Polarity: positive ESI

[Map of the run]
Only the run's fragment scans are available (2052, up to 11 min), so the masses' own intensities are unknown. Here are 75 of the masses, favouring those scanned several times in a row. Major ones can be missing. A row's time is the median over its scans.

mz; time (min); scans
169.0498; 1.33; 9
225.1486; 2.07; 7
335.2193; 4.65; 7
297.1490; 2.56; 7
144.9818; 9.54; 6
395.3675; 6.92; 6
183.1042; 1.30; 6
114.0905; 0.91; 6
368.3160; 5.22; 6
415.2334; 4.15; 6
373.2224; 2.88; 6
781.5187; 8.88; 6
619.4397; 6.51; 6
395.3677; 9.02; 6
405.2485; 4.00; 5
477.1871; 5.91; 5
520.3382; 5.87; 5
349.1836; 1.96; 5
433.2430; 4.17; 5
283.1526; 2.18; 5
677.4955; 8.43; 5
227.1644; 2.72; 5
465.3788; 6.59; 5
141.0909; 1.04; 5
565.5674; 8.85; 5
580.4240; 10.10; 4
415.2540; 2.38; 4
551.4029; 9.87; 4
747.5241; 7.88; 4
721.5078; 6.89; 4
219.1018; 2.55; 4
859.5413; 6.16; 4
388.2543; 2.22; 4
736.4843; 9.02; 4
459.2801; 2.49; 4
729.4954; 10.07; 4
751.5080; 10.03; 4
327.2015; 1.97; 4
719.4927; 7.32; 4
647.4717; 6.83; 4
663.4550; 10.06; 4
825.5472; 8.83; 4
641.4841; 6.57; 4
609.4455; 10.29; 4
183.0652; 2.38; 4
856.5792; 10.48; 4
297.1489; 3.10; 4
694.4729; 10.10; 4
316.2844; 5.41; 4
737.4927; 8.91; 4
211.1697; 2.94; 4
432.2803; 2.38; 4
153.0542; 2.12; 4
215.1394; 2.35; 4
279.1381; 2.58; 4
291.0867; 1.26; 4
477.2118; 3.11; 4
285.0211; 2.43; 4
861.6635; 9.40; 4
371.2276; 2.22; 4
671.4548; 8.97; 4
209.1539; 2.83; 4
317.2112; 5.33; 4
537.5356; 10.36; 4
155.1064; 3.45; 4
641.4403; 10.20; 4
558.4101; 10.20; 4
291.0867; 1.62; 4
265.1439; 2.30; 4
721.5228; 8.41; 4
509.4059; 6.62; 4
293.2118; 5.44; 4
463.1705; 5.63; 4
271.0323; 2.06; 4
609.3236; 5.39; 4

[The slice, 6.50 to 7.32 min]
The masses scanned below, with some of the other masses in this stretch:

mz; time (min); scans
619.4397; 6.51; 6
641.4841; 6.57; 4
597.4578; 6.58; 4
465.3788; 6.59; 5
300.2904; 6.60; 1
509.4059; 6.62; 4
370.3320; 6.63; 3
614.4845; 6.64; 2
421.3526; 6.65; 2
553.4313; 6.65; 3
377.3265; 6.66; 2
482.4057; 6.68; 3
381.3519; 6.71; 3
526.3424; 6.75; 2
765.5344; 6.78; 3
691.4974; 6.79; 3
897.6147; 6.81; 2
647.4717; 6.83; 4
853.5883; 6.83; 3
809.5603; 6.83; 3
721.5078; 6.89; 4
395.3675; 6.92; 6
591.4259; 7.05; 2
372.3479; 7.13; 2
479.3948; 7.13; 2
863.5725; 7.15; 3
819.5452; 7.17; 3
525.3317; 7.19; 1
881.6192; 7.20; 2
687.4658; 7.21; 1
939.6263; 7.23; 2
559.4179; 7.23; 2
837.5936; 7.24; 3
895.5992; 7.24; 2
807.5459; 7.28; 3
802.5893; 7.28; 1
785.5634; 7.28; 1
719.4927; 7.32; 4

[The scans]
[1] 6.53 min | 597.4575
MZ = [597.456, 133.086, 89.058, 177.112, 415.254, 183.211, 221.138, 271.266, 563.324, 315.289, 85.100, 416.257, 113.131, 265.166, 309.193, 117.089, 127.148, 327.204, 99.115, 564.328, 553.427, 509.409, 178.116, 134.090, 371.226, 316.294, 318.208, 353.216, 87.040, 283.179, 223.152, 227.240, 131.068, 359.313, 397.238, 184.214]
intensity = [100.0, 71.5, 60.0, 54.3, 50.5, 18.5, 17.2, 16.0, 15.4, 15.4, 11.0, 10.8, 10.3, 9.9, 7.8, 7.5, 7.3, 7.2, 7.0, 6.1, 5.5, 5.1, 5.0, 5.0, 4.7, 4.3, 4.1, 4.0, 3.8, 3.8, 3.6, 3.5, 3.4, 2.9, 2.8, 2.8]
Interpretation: C31H65O10+; most likely C31H64O10 as [M+H]+. No structure assigned. Confidence 0.84.
Candidates for C31H64O10 [M+H]+, with the chance of each:
  CCCCCCCCCCCCCOCCOCCOCCOCCOCCOCCOCCOCCOCCO: 0.35
  CCCCCCCCCCC(C)COCCOCCOCCOCCOCCOCCOCCOCCOCCO: 0.04
  CC(C)CCCCCCCCCCOCCOCCOCCOCCOCCOCCOCCOCCOCCO: 0.04
  CCCCCCCC(CCCCC)OCCOCCOCCOCCOCCOCCOCCOCCOCCO: 0.03
  none of these: 0.54
Peak assignments:
  113.131: C8H17+
  127.148: C9H19+
  133.086: C6H13O3+
  177.112: C8H17O4+
  183.211: C13H27+
  221.138: C10H21O5+
  315.289: C19H39O3+
  353.216: C16H33O8+
  371.226: C16H35O9+
  415.254: C18H39O10+ (C13H26 lost)
  597.456: C31H65O10+ precursor

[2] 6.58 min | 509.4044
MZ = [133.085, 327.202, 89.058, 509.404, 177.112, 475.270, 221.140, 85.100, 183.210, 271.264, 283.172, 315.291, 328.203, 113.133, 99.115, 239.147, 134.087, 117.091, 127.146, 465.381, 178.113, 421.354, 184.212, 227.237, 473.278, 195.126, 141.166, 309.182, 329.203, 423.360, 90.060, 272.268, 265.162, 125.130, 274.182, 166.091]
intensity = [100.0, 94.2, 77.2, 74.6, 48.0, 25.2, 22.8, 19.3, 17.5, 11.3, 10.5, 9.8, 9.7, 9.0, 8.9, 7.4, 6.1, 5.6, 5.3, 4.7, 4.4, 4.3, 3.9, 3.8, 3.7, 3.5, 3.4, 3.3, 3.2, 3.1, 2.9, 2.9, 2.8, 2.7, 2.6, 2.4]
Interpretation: Tentative composition C27H57O8+. A better scan would help confirm this. Confidence 0.78.
Peak assignments:
  113.133: C8H17+
  117.091: C6H13O2+
  183.210: C13H27+
  271.264: C17H35O2+
  315.291: C19H39O3+ (C8H18O5 lost)
  327.202: C14H31O8+ (C13H26 lost)
  421.354: C23H49O6+ (C4H8O2 lost)
  509.404: C27H57O8+ precursor

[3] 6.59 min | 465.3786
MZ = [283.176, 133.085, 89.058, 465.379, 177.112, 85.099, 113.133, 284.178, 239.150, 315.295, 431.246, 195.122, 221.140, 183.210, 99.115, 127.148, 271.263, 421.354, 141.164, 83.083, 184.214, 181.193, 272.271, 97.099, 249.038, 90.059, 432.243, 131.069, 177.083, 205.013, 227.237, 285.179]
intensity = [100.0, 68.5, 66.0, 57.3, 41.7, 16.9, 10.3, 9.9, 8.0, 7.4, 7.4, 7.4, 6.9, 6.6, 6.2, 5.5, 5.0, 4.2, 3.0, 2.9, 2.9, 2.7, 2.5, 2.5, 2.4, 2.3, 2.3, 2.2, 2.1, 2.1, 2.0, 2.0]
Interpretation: C25H53O7+; most likely C25H52O7 as [M+H]+. No structure assigned.

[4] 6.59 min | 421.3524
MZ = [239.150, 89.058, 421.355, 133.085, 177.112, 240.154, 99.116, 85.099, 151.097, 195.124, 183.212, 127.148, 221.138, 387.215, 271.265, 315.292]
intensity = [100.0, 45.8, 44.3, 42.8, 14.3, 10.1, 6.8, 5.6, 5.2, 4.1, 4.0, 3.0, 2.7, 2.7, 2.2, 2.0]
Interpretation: C23H49O6+; most likely C23H48O6 as [M+H]+. No structure assigned. A better scan would help confirm this. Confidence 0.79.
Peak assignments:
  151.097: C6H15O4+
  239.150: C10H23O6+ (C13H26 lost)
  421.355: C23H49O6+ precursor

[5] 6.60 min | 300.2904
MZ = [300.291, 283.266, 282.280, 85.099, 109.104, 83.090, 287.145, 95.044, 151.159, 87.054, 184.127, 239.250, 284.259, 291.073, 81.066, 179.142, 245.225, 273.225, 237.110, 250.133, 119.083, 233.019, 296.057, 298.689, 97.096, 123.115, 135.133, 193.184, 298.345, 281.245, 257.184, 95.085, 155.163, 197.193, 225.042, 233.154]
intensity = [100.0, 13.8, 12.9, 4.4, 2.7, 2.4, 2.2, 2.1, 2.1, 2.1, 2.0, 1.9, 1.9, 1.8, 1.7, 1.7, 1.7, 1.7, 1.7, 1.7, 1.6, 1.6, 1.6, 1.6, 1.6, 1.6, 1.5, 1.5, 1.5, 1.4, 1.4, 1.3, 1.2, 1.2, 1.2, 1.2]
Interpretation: Ion formula C18H38NO2+; adduct and structure open.

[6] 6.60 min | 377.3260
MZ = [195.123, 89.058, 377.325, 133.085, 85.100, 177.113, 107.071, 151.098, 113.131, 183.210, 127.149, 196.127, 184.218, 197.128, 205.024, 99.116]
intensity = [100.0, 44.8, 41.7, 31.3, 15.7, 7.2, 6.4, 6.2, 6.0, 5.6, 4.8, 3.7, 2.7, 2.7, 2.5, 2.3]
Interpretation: C21H45O5+; most likely C21H44O5 as [M+H]+. No structure assigned. A better scan would help confirm this. Confidence 0.76.
Candidates for C21H44O5 [M+H]+, with the chance of each:
  2-[2-[2-(2-tridecoxyethoxy)ethoxy]ethoxy]ethanol, CCCCCCCCCCCCCOCCOCCOCCOCCO: 0.28
  1-[2-[2-[2-(2-pentoxyethoxy)ethoxy]ethoxy]ethoxy]octane, CCCCCCCCOCCOCCOCCOCCOCCCCC: 0.03
  1-[2-[2-[2-(2-hexoxyethoxy)ethoxy]ethoxy]ethoxy]heptane, CCCCCCCOCCOCCOCCOCCOCCCCCC: 0.03
  none of these: 0.66
Peak assignments:
  107.071: C4H11O3+
  113.131: C8H17+
  127.149: C9H19+
  183.210: C13H27+ (C8H18O5 lost)
  195.123: C8H19O5+ (C13H26 lost)
  377.325: C21H45O5+ precursor

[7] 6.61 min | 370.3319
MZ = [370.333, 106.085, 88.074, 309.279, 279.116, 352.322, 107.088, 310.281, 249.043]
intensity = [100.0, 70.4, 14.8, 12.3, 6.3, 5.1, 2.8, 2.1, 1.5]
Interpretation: Ion formula C22H44NO3+; adduct and structure open. A better scan would help confirm this.

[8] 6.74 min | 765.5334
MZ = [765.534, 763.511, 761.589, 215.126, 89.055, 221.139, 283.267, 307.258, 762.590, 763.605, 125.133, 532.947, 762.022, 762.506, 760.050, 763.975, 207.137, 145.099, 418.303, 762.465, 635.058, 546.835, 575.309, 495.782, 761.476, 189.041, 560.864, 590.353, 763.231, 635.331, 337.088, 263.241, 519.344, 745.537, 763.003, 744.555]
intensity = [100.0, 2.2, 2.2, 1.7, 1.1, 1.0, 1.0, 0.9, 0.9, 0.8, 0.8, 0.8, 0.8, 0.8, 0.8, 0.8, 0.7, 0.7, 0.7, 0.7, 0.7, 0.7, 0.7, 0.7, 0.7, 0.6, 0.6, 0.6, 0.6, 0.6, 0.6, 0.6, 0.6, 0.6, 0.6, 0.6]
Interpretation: Tentative composition C38H78NaO13+. Another ion of the same compound would help confirm this.

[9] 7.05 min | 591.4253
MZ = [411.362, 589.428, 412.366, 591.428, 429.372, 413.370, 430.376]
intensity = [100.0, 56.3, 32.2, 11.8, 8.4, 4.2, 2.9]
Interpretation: C35H59O7+; most likely C35H58O7 as [M+H]+. No structure assigned. Confidence 0.95.
Candidates for C35H58O7 [M+H]+, with the chance of each:
  CCC(CCC(C)C1CCC2C3C(=O)C=C4CC(OC5OC(CO)C(O)C(O)C5O)CCC4(C)C3CCC12C)C(C)C: 0.47
  none of these: 0.53
Peak assignments:
  411.362: C29H47O+ (C6H12O6 lost)
  429.372: C29H49O2+ (C6H10O5 lost)
  591.428: C35H59O7+ precursor

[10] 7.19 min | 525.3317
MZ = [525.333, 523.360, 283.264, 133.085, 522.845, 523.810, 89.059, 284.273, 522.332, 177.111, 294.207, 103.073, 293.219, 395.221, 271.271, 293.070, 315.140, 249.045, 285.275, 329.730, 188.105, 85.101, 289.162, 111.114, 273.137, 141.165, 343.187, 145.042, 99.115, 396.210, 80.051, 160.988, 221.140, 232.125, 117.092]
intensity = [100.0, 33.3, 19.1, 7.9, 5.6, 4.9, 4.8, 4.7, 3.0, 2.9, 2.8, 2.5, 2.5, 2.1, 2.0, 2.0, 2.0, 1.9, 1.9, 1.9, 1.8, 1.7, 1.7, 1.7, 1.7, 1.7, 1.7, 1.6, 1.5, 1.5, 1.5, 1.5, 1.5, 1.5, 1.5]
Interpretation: Low-mass fragments fit 89.059 C4H9O2+, 85.101 C6H13+.

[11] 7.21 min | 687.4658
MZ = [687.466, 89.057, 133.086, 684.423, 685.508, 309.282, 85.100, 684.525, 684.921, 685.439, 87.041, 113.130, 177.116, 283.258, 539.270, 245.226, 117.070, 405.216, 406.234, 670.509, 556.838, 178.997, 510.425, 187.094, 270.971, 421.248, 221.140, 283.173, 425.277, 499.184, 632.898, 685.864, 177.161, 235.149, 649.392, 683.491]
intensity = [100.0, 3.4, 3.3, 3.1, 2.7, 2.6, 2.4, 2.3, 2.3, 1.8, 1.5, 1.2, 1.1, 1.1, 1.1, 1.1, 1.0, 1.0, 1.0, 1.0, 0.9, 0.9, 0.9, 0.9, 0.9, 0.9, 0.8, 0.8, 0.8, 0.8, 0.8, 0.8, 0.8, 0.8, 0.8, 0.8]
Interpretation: Low-mass fragments fit 133.086 C6H13O3+, 117.070 C9H9+.

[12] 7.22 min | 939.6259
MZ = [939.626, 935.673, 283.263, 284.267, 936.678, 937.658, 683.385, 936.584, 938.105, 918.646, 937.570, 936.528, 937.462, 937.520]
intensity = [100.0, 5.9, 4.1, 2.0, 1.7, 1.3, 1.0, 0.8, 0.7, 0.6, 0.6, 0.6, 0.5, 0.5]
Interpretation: Tentative composition C46H92NaO17+. A better scan would help confirm this.

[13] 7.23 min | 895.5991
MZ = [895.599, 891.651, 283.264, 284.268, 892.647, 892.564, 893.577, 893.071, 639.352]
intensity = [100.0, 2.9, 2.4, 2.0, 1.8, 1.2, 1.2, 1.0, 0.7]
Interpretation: Tentative composition C44H88NaO16+. Another ion of the same compound would help confirm this.

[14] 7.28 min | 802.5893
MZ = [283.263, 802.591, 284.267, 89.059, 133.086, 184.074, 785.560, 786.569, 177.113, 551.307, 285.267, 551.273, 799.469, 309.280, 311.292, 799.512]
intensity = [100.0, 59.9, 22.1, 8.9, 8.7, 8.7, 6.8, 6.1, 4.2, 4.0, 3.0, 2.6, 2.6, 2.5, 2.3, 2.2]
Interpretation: [M+NH4]+ of C40H80O14; probably CCCCCCCCCCCCCCCC(=O)OCCOCCOCCOCCOCCOCCOCCOCCOCCOCCOCCOCCO or a near isomer. Confidence 0.70.
Peak assignments:
  89.059: C4H9O2+
  133.086: C6H13O3+
  283.263: C18H35O2+
  785.560: C40H81O14+ (NH3 lost)
  802.591: C40H84NO14+ precursor

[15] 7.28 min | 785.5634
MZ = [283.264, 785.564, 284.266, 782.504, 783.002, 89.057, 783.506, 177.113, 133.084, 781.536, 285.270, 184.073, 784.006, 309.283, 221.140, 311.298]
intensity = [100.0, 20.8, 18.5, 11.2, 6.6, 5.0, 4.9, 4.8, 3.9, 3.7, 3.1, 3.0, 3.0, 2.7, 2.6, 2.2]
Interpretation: Elutes with scan 14, and the two masses fit one molecule, C40H80O14, as [M+NH4]+ there and [M+H]+ here. That would make the ion C40H81O14+.
Peak assignments:
  177.113: C8H17O4+
  283.264: C18H35O2+
  785.564: C40H81O14+ precursor

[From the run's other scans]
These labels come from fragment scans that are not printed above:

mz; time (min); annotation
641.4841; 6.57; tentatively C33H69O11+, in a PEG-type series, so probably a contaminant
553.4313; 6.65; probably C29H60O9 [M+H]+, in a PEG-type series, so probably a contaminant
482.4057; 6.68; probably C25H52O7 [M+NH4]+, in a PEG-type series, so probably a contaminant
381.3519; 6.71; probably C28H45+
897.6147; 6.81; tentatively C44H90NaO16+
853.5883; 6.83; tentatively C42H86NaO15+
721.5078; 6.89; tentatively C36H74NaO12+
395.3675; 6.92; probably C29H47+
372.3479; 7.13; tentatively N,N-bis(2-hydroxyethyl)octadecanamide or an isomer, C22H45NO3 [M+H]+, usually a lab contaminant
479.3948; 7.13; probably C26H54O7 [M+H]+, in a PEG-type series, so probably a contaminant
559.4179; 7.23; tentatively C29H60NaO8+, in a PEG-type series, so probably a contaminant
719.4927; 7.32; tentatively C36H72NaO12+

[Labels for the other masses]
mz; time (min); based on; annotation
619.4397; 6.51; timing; probably [M+Na]+ of the molecule that gives 597.4578 (C31H64O10), in a PEG-type series, so probably a contaminant
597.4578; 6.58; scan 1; probably C31H64O10 [M+H]+, in a PEG-type series, so probably a contaminant
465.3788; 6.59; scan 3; probably C25H52O7 [M+H]+, in a PEG-type series, so probably a contaminant
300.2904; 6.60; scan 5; probably C18H38NO2+
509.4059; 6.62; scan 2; tentatively C27H57O8+, in a PEG-type series, so probably a contaminant
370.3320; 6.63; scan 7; probably C22H44NO3+
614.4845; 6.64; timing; probably [M+NH4]+ of the molecule that gives 597.4578 (C31H64O10), in a PEG-type series, so probably a contaminant
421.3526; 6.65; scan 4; probably C23H48O6 [M+H]+, in a PEG-type series, so probably a contaminant
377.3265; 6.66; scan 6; probably C21H44O5 [M+H]+, in a PEG-type series, so probably a contaminant
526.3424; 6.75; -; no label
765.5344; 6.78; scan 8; tentatively C38H78NaO13+
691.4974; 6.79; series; probably an ethoxylated polymer, in a series 44.026 Da apart in neutral mass
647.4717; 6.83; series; probably an ethoxylated polymer, in a series 44.026 Da apart in neutral mass
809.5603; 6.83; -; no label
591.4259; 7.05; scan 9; probably C35H58O7 [M+H]+
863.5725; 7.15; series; probably an ethoxylated polymer, in a series 44.026 Da apart in neutral mass
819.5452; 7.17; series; probably an ethoxylated polymer, in a series 44.026 Da apart in neutral mass
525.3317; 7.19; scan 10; no label
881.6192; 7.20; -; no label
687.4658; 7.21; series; probably an ethoxylated polymer, in a series 44.026 Da apart in neutral mass
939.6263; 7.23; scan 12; tentatively C46H92NaO17+
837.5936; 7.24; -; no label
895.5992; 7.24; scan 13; tentatively C44H88NaO16+
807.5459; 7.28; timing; probably [M+Na]+ of the molecule that gives 802.5893 (C40H80O14), usually a lab contaminant
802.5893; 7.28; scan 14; likely CCCCCCCCCCCCCCCC(=O)OCCOCCOCCOCCOCCOCCOCCOCCOCCOCCOCCOCCO or an isomer, C40H80O14 [M+NH4]+, usually a lab contaminant
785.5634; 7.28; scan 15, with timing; probably [M+H]+ of the molecule that gives 802.5893 (C40H80O14), usually a lab contaminant

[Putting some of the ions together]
- At 6.58 min, 3 masses probably come from one molecule, C31H64O10, in a PEG-type series, so probably a contaminant: 597.4578 [M+H]+, 619.4397 [M+Na]+ and 614.4845 [M+NH4]+.
- At 7.28 min, 3 masses probably come from one molecule, likely CCCCCCCCCCCCCCCC(=O)OCCOCCOCCOCCOCCOCCOCCOCCOCCOCCOCCOCCO or an isomer (C40H80O14), usually a lab contaminant: 802.5893 [M+NH4]+, 785.5634 [M+H]+ and 807.5459 [M+Na]+.